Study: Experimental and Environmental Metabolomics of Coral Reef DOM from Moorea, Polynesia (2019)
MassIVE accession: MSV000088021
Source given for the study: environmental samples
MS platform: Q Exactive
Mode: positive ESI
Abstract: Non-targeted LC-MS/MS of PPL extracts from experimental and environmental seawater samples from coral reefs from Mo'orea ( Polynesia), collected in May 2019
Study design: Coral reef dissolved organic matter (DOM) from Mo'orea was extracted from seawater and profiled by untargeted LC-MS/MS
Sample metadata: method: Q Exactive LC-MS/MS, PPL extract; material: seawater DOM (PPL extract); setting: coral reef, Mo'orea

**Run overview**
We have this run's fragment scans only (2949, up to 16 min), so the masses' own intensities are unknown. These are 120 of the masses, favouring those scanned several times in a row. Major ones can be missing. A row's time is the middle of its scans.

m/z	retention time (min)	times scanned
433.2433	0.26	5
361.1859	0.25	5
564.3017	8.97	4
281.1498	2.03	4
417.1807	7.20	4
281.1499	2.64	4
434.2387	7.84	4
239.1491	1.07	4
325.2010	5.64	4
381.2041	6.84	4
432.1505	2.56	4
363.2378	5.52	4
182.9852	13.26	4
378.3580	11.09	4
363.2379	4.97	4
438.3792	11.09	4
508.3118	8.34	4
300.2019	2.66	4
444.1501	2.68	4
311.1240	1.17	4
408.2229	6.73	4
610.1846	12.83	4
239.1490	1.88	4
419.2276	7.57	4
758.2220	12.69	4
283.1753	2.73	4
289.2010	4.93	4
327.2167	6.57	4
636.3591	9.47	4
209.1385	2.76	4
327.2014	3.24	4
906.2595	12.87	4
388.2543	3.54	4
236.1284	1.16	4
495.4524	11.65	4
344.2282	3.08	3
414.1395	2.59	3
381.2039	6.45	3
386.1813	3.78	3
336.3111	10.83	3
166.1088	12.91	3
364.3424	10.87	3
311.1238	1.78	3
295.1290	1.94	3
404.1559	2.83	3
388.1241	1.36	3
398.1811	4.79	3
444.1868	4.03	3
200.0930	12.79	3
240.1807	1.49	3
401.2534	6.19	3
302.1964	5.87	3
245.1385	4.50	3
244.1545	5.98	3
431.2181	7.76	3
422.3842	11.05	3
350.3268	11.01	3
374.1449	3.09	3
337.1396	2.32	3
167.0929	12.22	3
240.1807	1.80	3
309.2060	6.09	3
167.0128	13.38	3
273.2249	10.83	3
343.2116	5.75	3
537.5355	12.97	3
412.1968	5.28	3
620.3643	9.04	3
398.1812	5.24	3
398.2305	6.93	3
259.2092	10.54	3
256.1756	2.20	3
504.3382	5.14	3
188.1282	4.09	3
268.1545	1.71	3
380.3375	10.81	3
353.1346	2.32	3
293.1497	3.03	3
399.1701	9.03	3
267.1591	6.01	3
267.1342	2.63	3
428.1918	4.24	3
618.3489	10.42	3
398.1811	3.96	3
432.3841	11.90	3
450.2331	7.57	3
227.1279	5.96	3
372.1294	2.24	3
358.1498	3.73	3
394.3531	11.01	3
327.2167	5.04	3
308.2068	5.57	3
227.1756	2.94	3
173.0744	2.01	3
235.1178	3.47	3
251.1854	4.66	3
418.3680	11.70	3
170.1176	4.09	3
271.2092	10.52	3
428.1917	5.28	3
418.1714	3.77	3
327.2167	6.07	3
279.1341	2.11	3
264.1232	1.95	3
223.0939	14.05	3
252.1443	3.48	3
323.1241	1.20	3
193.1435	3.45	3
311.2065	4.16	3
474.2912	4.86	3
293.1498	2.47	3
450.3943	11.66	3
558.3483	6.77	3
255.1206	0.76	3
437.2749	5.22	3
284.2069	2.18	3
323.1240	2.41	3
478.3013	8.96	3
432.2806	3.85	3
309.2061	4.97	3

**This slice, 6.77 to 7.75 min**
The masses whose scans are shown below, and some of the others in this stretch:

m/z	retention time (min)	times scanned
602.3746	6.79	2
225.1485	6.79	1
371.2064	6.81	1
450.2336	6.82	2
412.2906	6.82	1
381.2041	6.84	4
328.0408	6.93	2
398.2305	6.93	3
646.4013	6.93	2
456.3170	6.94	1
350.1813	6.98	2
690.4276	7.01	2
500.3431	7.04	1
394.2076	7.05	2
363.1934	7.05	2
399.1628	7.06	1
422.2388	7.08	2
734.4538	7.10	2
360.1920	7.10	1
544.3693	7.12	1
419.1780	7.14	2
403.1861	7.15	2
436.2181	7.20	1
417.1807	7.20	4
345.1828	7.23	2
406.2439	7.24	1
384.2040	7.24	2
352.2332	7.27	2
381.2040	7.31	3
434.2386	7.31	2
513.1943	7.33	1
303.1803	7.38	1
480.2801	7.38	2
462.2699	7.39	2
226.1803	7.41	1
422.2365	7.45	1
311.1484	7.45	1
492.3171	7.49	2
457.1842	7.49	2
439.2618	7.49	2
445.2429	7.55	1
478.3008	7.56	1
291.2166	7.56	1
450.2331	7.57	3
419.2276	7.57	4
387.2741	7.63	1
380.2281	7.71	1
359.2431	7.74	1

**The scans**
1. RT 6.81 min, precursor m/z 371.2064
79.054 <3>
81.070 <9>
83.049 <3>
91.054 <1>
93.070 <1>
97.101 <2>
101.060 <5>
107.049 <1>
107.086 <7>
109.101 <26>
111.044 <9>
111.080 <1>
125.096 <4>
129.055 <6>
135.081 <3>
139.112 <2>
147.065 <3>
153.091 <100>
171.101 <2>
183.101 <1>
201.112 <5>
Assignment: Ion formula C19H31O7+; adduct and structure open. (p = 0.99).
Peak assignments:
  m/z 201.112 C10H17O4+
  m/z 153.091 C9H13O2+
  m/z 111.044 C6H7O2+
  m/z 109.101 C8H13+
  m/z 107.086 C8H11+
  m/z 101.060 C5H9O2+
  m/z 81.070 C6H9+

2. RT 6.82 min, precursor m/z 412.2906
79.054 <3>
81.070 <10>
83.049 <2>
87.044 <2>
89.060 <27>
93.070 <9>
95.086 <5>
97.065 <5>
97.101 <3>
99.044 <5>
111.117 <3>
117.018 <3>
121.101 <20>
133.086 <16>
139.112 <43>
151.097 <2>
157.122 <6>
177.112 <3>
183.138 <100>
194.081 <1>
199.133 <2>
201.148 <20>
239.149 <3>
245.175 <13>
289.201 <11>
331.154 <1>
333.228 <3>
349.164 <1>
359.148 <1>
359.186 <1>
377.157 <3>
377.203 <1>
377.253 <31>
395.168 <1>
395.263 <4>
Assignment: C19H42NO8+; most likely C19H38O8 as [M+NH4]+. No structure assigned. (p = 0.99).
Peak assignments:
  m/z 377.253 C19H37O7+ (loss of H2O + NH3)
  m/z 201.148 C11H21O3+
  m/z 183.138 C11H19O2+
  m/z 157.122 C9H17O2+
  m/z 139.112 C9H15O+
  m/z 133.086 C6H13O3+
  m/z 121.101 C9H13+
  m/z 99.044 C5H7O2+
  m/z 97.065 C6H9O+
  m/z 95.086 C7H11+
  m/z 93.070 C7H9+
  m/z 89.060 C4H9O2+
  m/z 81.070 C6H9+

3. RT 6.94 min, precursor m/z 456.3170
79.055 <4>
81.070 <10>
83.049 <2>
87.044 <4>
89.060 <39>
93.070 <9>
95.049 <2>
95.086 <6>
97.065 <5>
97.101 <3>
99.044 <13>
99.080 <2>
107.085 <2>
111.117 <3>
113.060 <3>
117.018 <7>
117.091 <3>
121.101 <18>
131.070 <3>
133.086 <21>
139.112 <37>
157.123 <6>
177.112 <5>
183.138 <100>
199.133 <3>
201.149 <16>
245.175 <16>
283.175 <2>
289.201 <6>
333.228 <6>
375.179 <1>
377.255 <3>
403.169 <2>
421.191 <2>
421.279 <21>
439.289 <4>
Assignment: C21H46NO9+; most likely C21H42O9 as [M+NH4]+. No structure assigned. (p = 0.99).
Peak assignments:
  m/z 421.279 C21H41O8+ (loss of H2O + NH3)
  m/z 245.175 C13H25O4+
  m/z 201.149 C11H21O3+
  m/z 183.138 C11H19O2+
  m/z 177.112 C8H17O4+
  m/z 157.123 C9H17O2+
  m/z 139.112 C9H15O+
  m/z 133.086 C6H13O3+
  m/z 121.101 C9H13+
  m/z 117.018 C4H5O4+
  m/z 99.044 C5H7O2+
  m/z 97.065 C6H9O+
  m/z 95.086 C7H11+
  m/z 93.070 C7H9+
  m/z 89.060 C4H9O2+
  m/z 81.070 C6H9+
Ranked candidates for C21H42O9 [M+NH4]+:
  7% O=C(CCCCCCCCO)OCCOCCOCCOCCOCCOCCO (in silico)
  3% O=C(O)CCCCCCCCOCCOCCOCCOCCOCCOCCO (in silico)
  90% none of these

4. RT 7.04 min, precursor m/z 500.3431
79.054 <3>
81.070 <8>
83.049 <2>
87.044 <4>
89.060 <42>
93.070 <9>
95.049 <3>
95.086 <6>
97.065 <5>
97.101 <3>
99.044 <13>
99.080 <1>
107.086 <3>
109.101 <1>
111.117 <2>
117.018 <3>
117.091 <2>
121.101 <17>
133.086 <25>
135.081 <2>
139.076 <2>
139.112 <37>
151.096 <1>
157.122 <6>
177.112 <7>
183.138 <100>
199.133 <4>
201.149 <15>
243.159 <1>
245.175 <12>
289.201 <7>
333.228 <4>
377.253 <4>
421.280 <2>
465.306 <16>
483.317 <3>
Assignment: C23H50NO10+; most likely C23H46O10 as [M+NH4]+. No structure assigned. (p = 0.99).
Peak assignments:
  m/z 465.306 C23H45O9+ (loss of H2O + NH3)
  m/z 245.175 C13H25O4+
  m/z 201.149 C11H21O3+
  m/z 183.138 C11H19O2+
  m/z 177.112 C8H17O4+
  m/z 157.122 C9H17O2+
  m/z 139.112 C9H15O+
  m/z 133.086 C6H13O3+
  m/z 121.101 C9H13+
  m/z 99.044 C5H7O2+
  m/z 97.065 C6H9O+
  m/z 95.086 C7H11+
  m/z 93.070 C7H9+
  m/z 89.060 C4H9O2+
  m/z 81.070 C6H9+

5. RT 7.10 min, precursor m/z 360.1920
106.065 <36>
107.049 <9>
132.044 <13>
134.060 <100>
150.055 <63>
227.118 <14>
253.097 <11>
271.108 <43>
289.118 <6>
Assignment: Best ion formula, uncertain: C19H26N3O4+. (p = 0.62).
Peak assignments:
  m/z 289.118 C15H17N2O4+ (loss of C4H9N)
  m/z 271.108 C15H15N2O3+ (loss of C4H11NO)
  m/z 227.118 C14H15N2O+
  m/z 150.055 C8H8NO2+
  m/z 134.060 C8H8NO+
  m/z 132.044 C8H6NO+
  m/z 107.049 C7H7O+
  m/z 106.065 C7H8N+
Ranked candidates for C19H22N2O4 [M+NH4]+:
  12% CC(C)(CO)OC(=O)Nc1ccc(Cc2ccc(NC=O)cc2)cc1 (in silico)
  88% none of these

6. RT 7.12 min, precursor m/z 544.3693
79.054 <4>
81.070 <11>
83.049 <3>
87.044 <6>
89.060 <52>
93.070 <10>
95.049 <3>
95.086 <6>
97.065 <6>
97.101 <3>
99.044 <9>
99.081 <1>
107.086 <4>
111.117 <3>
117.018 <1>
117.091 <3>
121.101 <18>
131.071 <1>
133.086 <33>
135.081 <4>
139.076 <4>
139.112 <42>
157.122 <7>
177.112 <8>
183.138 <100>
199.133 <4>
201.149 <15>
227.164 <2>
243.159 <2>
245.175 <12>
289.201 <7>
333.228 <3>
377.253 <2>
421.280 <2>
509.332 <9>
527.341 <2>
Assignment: C25H54NO11+; most likely C25H50O11 as [M+NH4]+. No structure assigned. (p = 0.99).
Peak assignments:
  m/z 509.332 C25H49O10+ (loss of H2O + NH3)
  m/z 289.201 C15H29O5+
  m/z 245.175 C13H25O4+
  m/z 201.149 C11H21O3+
  m/z 199.133 C11H19O3+
  m/z 183.138 C11H19O2+
  m/z 177.112 C8H17O4+
  m/z 157.122 C9H17O2+
  m/z 139.112 C9H15O+
  m/z 133.086 C6H13O3+
  m/z 121.101 C9H13+
  m/z 99.044 C5H7O2+
  m/z 97.065 C6H9O+
  m/z 95.086 C7H11+
  m/z 93.070 C7H9+
  m/z 89.060 C4H9O2+
  m/z 87.044 C4H7O2+
  m/z 81.070 C6H9+
  m/z 79.054 C6H7+

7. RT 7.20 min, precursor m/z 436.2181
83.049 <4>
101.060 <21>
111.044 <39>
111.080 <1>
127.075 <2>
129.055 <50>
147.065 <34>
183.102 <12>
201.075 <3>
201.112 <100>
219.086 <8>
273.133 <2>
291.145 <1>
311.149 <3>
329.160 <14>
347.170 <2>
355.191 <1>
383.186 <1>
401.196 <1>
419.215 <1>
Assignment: C19H34NO10+; most likely C19H30O10 as [M+NH4]+. No structure assigned. (p = 0.94).
Peak assignments:
  m/z 329.160 C16H25O7+
  m/z 219.086 C9H15O6+
  m/z 201.112 C10H17O4+
  m/z 183.102 C10H15O3+
  m/z 147.065 C6H11O4+
  m/z 111.044 C6H7O2+
  m/z 101.060 C5H9O2+
  m/z 83.049 C5H7O+

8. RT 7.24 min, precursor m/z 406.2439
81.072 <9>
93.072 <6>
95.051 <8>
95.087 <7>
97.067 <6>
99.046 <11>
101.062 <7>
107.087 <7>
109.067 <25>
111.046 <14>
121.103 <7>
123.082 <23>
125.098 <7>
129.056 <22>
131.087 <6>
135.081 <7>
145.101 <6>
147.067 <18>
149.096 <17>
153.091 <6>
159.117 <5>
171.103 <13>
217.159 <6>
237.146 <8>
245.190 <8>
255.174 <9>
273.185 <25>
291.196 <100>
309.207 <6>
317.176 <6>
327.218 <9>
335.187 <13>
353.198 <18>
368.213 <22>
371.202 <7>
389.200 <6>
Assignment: Best ion formula, uncertain: C19H36NO8+. Another ion of the same compound would help confirm this. (p = 0.60).
Peak assignments:
  m/z 291.196 C18H27O3+
  m/z 273.185 C18H25O2+
  m/z 255.174 C18H23O+
  m/z 245.190 C17H25O+
  m/z 217.159 C15H21O+
  m/z 159.117 C12H15+
  m/z 153.091 C9H13O2+
  m/z 149.096 C10H13O+
  m/z 147.067 C9H9NO+•
  m/z 145.101 C11H13+
  m/z 135.081 C9H11O+

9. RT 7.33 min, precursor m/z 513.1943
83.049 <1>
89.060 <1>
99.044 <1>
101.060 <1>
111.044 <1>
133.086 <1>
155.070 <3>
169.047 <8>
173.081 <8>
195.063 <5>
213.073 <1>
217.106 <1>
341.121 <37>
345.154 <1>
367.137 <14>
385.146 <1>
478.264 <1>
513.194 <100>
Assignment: C22H34NaO12+; most likely C22H34O12 as [M+Na]+. No structure assigned. (p = 0.91). Class: Carboxylic acids and derivatives.
Peak assignments:
  m/z 513.194 C22H34NaO12+ (precursor)
  m/z 367.137 C16H24NaO8+
  m/z 341.121 C14H22NaO8+
  m/z 195.063 C8H12NaO4+
  m/z 173.081 C8H13O4+
  m/z 169.047 C6H10NaO4+
  m/z 155.070 C8H11O3+
Ranked candidates for C22H34O12 [M+Na]+:
  13% O=C(O)CCCCC(=O)OCCOC(=O)CCCCC(=O)OCCOC(=O)CCCCC(=O)O (in silico)
  87% none of these

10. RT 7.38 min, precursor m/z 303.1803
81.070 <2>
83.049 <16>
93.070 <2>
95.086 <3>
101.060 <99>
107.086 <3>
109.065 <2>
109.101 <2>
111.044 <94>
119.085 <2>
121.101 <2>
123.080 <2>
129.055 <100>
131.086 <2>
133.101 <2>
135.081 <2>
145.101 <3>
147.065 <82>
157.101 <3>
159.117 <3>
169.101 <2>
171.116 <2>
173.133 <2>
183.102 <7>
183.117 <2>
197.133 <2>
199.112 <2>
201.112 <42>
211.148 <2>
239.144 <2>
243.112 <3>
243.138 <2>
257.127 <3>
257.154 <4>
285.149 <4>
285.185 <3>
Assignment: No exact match. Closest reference: dibutyladipate, CCCCOC(=O)CCCCC(=O)OCCCC ([M+H]+ 259.1904), shifted by +43.9898 (+CO2). Likely C15H26O6, observed as [M+H]+. Likely change: a carboxyl group added. Treat the relationship as a lead only.
Peak assignments:
  m/z 201.112 C10H17O4+
  m/z 147.065 C6H11O4+
  m/z 111.044 C6H7O2+
  m/z 101.060 C5H9O2+
  m/z 83.049 C5H7O+

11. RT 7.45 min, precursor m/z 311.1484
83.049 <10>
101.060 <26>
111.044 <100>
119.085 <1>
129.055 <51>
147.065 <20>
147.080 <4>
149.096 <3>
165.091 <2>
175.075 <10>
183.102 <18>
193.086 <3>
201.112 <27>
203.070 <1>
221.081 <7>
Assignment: Best ion formula, uncertain: C16H23O6+. This scan alone may not settle the call. (p = 0.59).
Peak assignments:
  m/z 221.081 C12H13O4+ (loss of C4H10O2)
  m/z 201.112 C10H17O4+
  m/z 183.102 C10H15O3+
  m/z 175.075 C11H11O2+
  m/z 147.080 C10H11O+
  m/z 147.065 C6H11O4+
  m/z 111.044 C6H7O2+
  m/z 101.060 C5H9O2+
  m/z 83.049 C5H7O+

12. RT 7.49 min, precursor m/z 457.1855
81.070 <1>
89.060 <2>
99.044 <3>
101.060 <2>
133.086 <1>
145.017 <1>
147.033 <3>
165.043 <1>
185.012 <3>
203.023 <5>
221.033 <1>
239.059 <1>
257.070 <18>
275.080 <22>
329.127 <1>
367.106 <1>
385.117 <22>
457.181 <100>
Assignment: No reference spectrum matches. No confident formula. Small ions: 101.060 C5H9O2+, 99.044 C5H7O2+, 89.060 C4H9O2+.

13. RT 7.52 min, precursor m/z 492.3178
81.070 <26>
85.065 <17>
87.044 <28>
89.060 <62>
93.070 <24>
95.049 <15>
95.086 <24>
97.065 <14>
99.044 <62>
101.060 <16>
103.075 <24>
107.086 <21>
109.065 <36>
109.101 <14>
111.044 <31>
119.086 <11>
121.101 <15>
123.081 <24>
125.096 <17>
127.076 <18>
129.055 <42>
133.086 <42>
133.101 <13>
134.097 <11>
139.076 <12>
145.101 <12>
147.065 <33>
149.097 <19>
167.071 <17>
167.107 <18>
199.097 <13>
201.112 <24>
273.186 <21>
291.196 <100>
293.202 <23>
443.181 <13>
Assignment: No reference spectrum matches. No confident formula. Small ions: 167.107 C10H15O2+, 167.071 C9H11O3+, 149.097 C10H13O+, 147.065 C6H11O4+, 145.101 C11H13+, 134.097 C9H12N+, 133.101 C10H13+, 133.086 C6H13O3+, 127.076 C7H11O2+, 125.096 C8H13O+, 123.081 C8H11O+, 121.101 C9H13+, 119.086 C9H11+, 111.044 C6H7O2+, 109.101 C8H13+, 109.065 C7H9O+, 107.086 C8H11+, 103.075 C5H11O2+, 101.060 C5H9O2+, 99.044 C5H7O2+, 97.065 C6H9O+, 95.086 C7H11+, 95.049 C6H7O+, 93.070 C7H9+, 89.060 C4H9O2+, 87.044 C4H7O2+, 85.065 C5H9O+, 81.070 C6H9+. Possible markers: 133.086 (polyethylene glycol unit), 89.060 (polyethylene glycol unit).

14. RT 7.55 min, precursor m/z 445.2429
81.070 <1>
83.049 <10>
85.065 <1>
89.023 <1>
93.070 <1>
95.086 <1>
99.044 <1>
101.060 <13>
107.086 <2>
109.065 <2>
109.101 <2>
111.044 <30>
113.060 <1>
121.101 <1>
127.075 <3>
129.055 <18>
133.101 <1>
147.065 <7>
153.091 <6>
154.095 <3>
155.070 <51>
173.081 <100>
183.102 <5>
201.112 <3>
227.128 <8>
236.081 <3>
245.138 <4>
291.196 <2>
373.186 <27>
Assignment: Best ion formula, uncertain: C22H37O9+. Another ion of the same compound would help confirm this. (p = 0.76).
Peak assignments:
  m/z 373.186 C18H29O8+ (loss of C4H8O)
  m/z 245.138 C12H21O5+
  m/z 227.128 C12H19O4+
  m/z 183.102 C10H15O3+
  m/z 173.081 C8H13O4+
  m/z 155.070 C8H11O3+
  m/z 153.091 C9H13O2+
  m/z 147.065 C6H11O4+
  m/z 111.044 C6H7O2+
  m/z 101.060 C5H9O2+
  m/z 83.049 C5H7O+

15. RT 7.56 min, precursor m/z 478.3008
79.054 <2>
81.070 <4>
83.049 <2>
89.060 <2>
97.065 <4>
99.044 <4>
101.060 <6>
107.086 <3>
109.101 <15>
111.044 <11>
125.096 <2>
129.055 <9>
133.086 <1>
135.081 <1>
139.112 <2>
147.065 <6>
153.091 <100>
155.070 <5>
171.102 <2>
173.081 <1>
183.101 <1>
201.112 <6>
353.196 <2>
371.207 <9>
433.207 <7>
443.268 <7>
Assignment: Best ion formula, uncertain: C23H44NO9+. (p = 0.56).
Peak assignments:
  m/z 201.112 C10H17O4+
  m/z 155.070 C8H11O3+
  m/z 153.091 C9H13O2+
  m/z 147.065 C6H11O4+
  m/z 111.044 C6H7O2+
  m/z 109.101 C8H13+
  m/z 101.060 C5H9O2+
  m/z 99.044 C5H7O2+
  m/z 97.065 C6H9O+
  m/z 81.070 C6H9+

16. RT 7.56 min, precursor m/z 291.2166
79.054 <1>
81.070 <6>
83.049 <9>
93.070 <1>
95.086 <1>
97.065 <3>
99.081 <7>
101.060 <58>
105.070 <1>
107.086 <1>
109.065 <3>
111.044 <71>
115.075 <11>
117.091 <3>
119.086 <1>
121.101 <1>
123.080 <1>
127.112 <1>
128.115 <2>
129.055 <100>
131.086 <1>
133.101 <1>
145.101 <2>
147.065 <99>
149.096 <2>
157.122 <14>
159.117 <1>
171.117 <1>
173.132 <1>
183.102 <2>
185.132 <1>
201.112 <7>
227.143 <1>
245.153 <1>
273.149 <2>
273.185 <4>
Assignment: C15H31O5+; most likely C15H30O5 as [M+H]+. No structure assigned. This scan alone may not settle the call. (p = 0.78).
Peak assignments:
  m/z 157.122 C9H17O2+
  m/z 147.065 C6H11O4+
  m/z 115.075 C6H11O2+
  m/z 111.044 C6H7O2+
  m/z 101.060 C5H9O2+
  m/z 99.081 C6H11O+
  m/z 83.049 C5H7O+
  m/z 81.070 C6H9+

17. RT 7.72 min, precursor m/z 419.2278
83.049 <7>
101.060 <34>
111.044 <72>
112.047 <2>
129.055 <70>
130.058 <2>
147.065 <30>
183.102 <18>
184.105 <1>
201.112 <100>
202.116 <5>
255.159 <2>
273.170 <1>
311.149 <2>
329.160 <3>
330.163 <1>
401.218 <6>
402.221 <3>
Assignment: Formula C20H34O9, ion [M+H]+. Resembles (AA-BD)2 linear (O=C(O)CCCCC(=O)OCCCCOC(=O)CCCCC(=O)OCCCCO) but not peak for peak; possibly an isomer.
Peak assignments:
  m/z 401.218 C20H33O8+ (loss of H2O)
  m/z 329.160 C16H25O7+ (loss of C4H10O2)
  m/z 255.159 C14H23O4+
  m/z 201.112 C10H17O4+
  m/z 183.102 C10H15O3+
  m/z 147.065 C6H11O4+
  m/z 111.044 C6H7O2+
  m/z 101.060 C5H9O2+
  m/z 83.049 C5H7O+

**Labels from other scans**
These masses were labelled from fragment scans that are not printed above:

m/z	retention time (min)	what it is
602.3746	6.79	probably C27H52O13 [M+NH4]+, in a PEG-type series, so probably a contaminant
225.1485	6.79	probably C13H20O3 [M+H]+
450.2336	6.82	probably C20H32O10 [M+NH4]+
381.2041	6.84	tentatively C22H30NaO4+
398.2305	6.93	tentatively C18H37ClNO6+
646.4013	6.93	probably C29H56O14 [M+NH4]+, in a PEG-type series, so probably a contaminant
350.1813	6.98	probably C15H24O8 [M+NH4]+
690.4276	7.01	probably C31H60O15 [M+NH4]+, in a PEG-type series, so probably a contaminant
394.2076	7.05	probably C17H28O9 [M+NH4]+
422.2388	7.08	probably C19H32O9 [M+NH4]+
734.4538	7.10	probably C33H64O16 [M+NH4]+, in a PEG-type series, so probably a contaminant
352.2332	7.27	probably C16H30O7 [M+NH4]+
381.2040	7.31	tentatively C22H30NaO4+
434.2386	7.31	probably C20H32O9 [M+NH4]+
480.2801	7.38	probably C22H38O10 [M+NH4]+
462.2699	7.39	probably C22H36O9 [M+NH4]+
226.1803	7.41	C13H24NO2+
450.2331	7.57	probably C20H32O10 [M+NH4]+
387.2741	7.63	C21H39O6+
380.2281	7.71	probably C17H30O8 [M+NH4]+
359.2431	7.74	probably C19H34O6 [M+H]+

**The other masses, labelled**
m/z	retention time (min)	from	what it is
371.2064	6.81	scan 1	C19H31O7+
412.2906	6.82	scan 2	probably C19H38O8 [M+NH4]+, in a PEG-type series, so probably a contaminant
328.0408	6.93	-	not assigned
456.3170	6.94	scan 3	probably C21H42O9 [M+NH4]+, in a PEG-type series, so probably a contaminant
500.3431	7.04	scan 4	probably C23H46O10 [M+NH4]+, in a PEG-type series, so probably a contaminant
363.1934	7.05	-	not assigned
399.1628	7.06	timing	probably [M+Na]+ of the molecule that gives 394.2076 (C17H28O9)
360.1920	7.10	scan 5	tentatively C19H26N3O4+
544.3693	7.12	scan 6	probably C25H50O11 [M+NH4]+, in a PEG-type series, so probably a contaminant
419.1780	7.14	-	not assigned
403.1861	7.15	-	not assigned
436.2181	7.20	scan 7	probably C19H30O10 [M+NH4]+
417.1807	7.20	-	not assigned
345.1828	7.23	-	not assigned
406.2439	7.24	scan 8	tentatively C19H36NO8+
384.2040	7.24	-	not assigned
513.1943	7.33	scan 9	probably C22H34O12 [M+Na]+
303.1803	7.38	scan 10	probably C15H26O6 [M+H]+
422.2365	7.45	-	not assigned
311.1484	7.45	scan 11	tentatively C16H23O6+
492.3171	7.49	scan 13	not assigned
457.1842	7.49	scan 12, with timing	probably [M+K]+ of the molecule that gives 419.2276 (tentatively (AA-BD)2 linear or an isomer), usually a lab contaminant
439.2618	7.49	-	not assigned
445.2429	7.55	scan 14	tentatively C22H37O9+
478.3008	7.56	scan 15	tentatively C23H44NO9+
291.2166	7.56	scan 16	probably C15H30O5 [M+H]+
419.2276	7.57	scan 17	tentatively (AA-BD)2 linear or an isomer, C20H34O9 [M+H]+, usually a lab contaminant

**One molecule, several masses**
- At 7.05 min, 2 masses probably come from one molecule, C17H28O9: 394.2076 [M+NH4]+ and 399.1628 [M+Na]+.
- At 7.57 min, 2 masses probably come from one molecule, tentatively (AA-BD)2 linear or an isomer (C20H34O9), usually a lab contaminant: 419.2276 [M+H]+ and 457.1842 [M+K]+.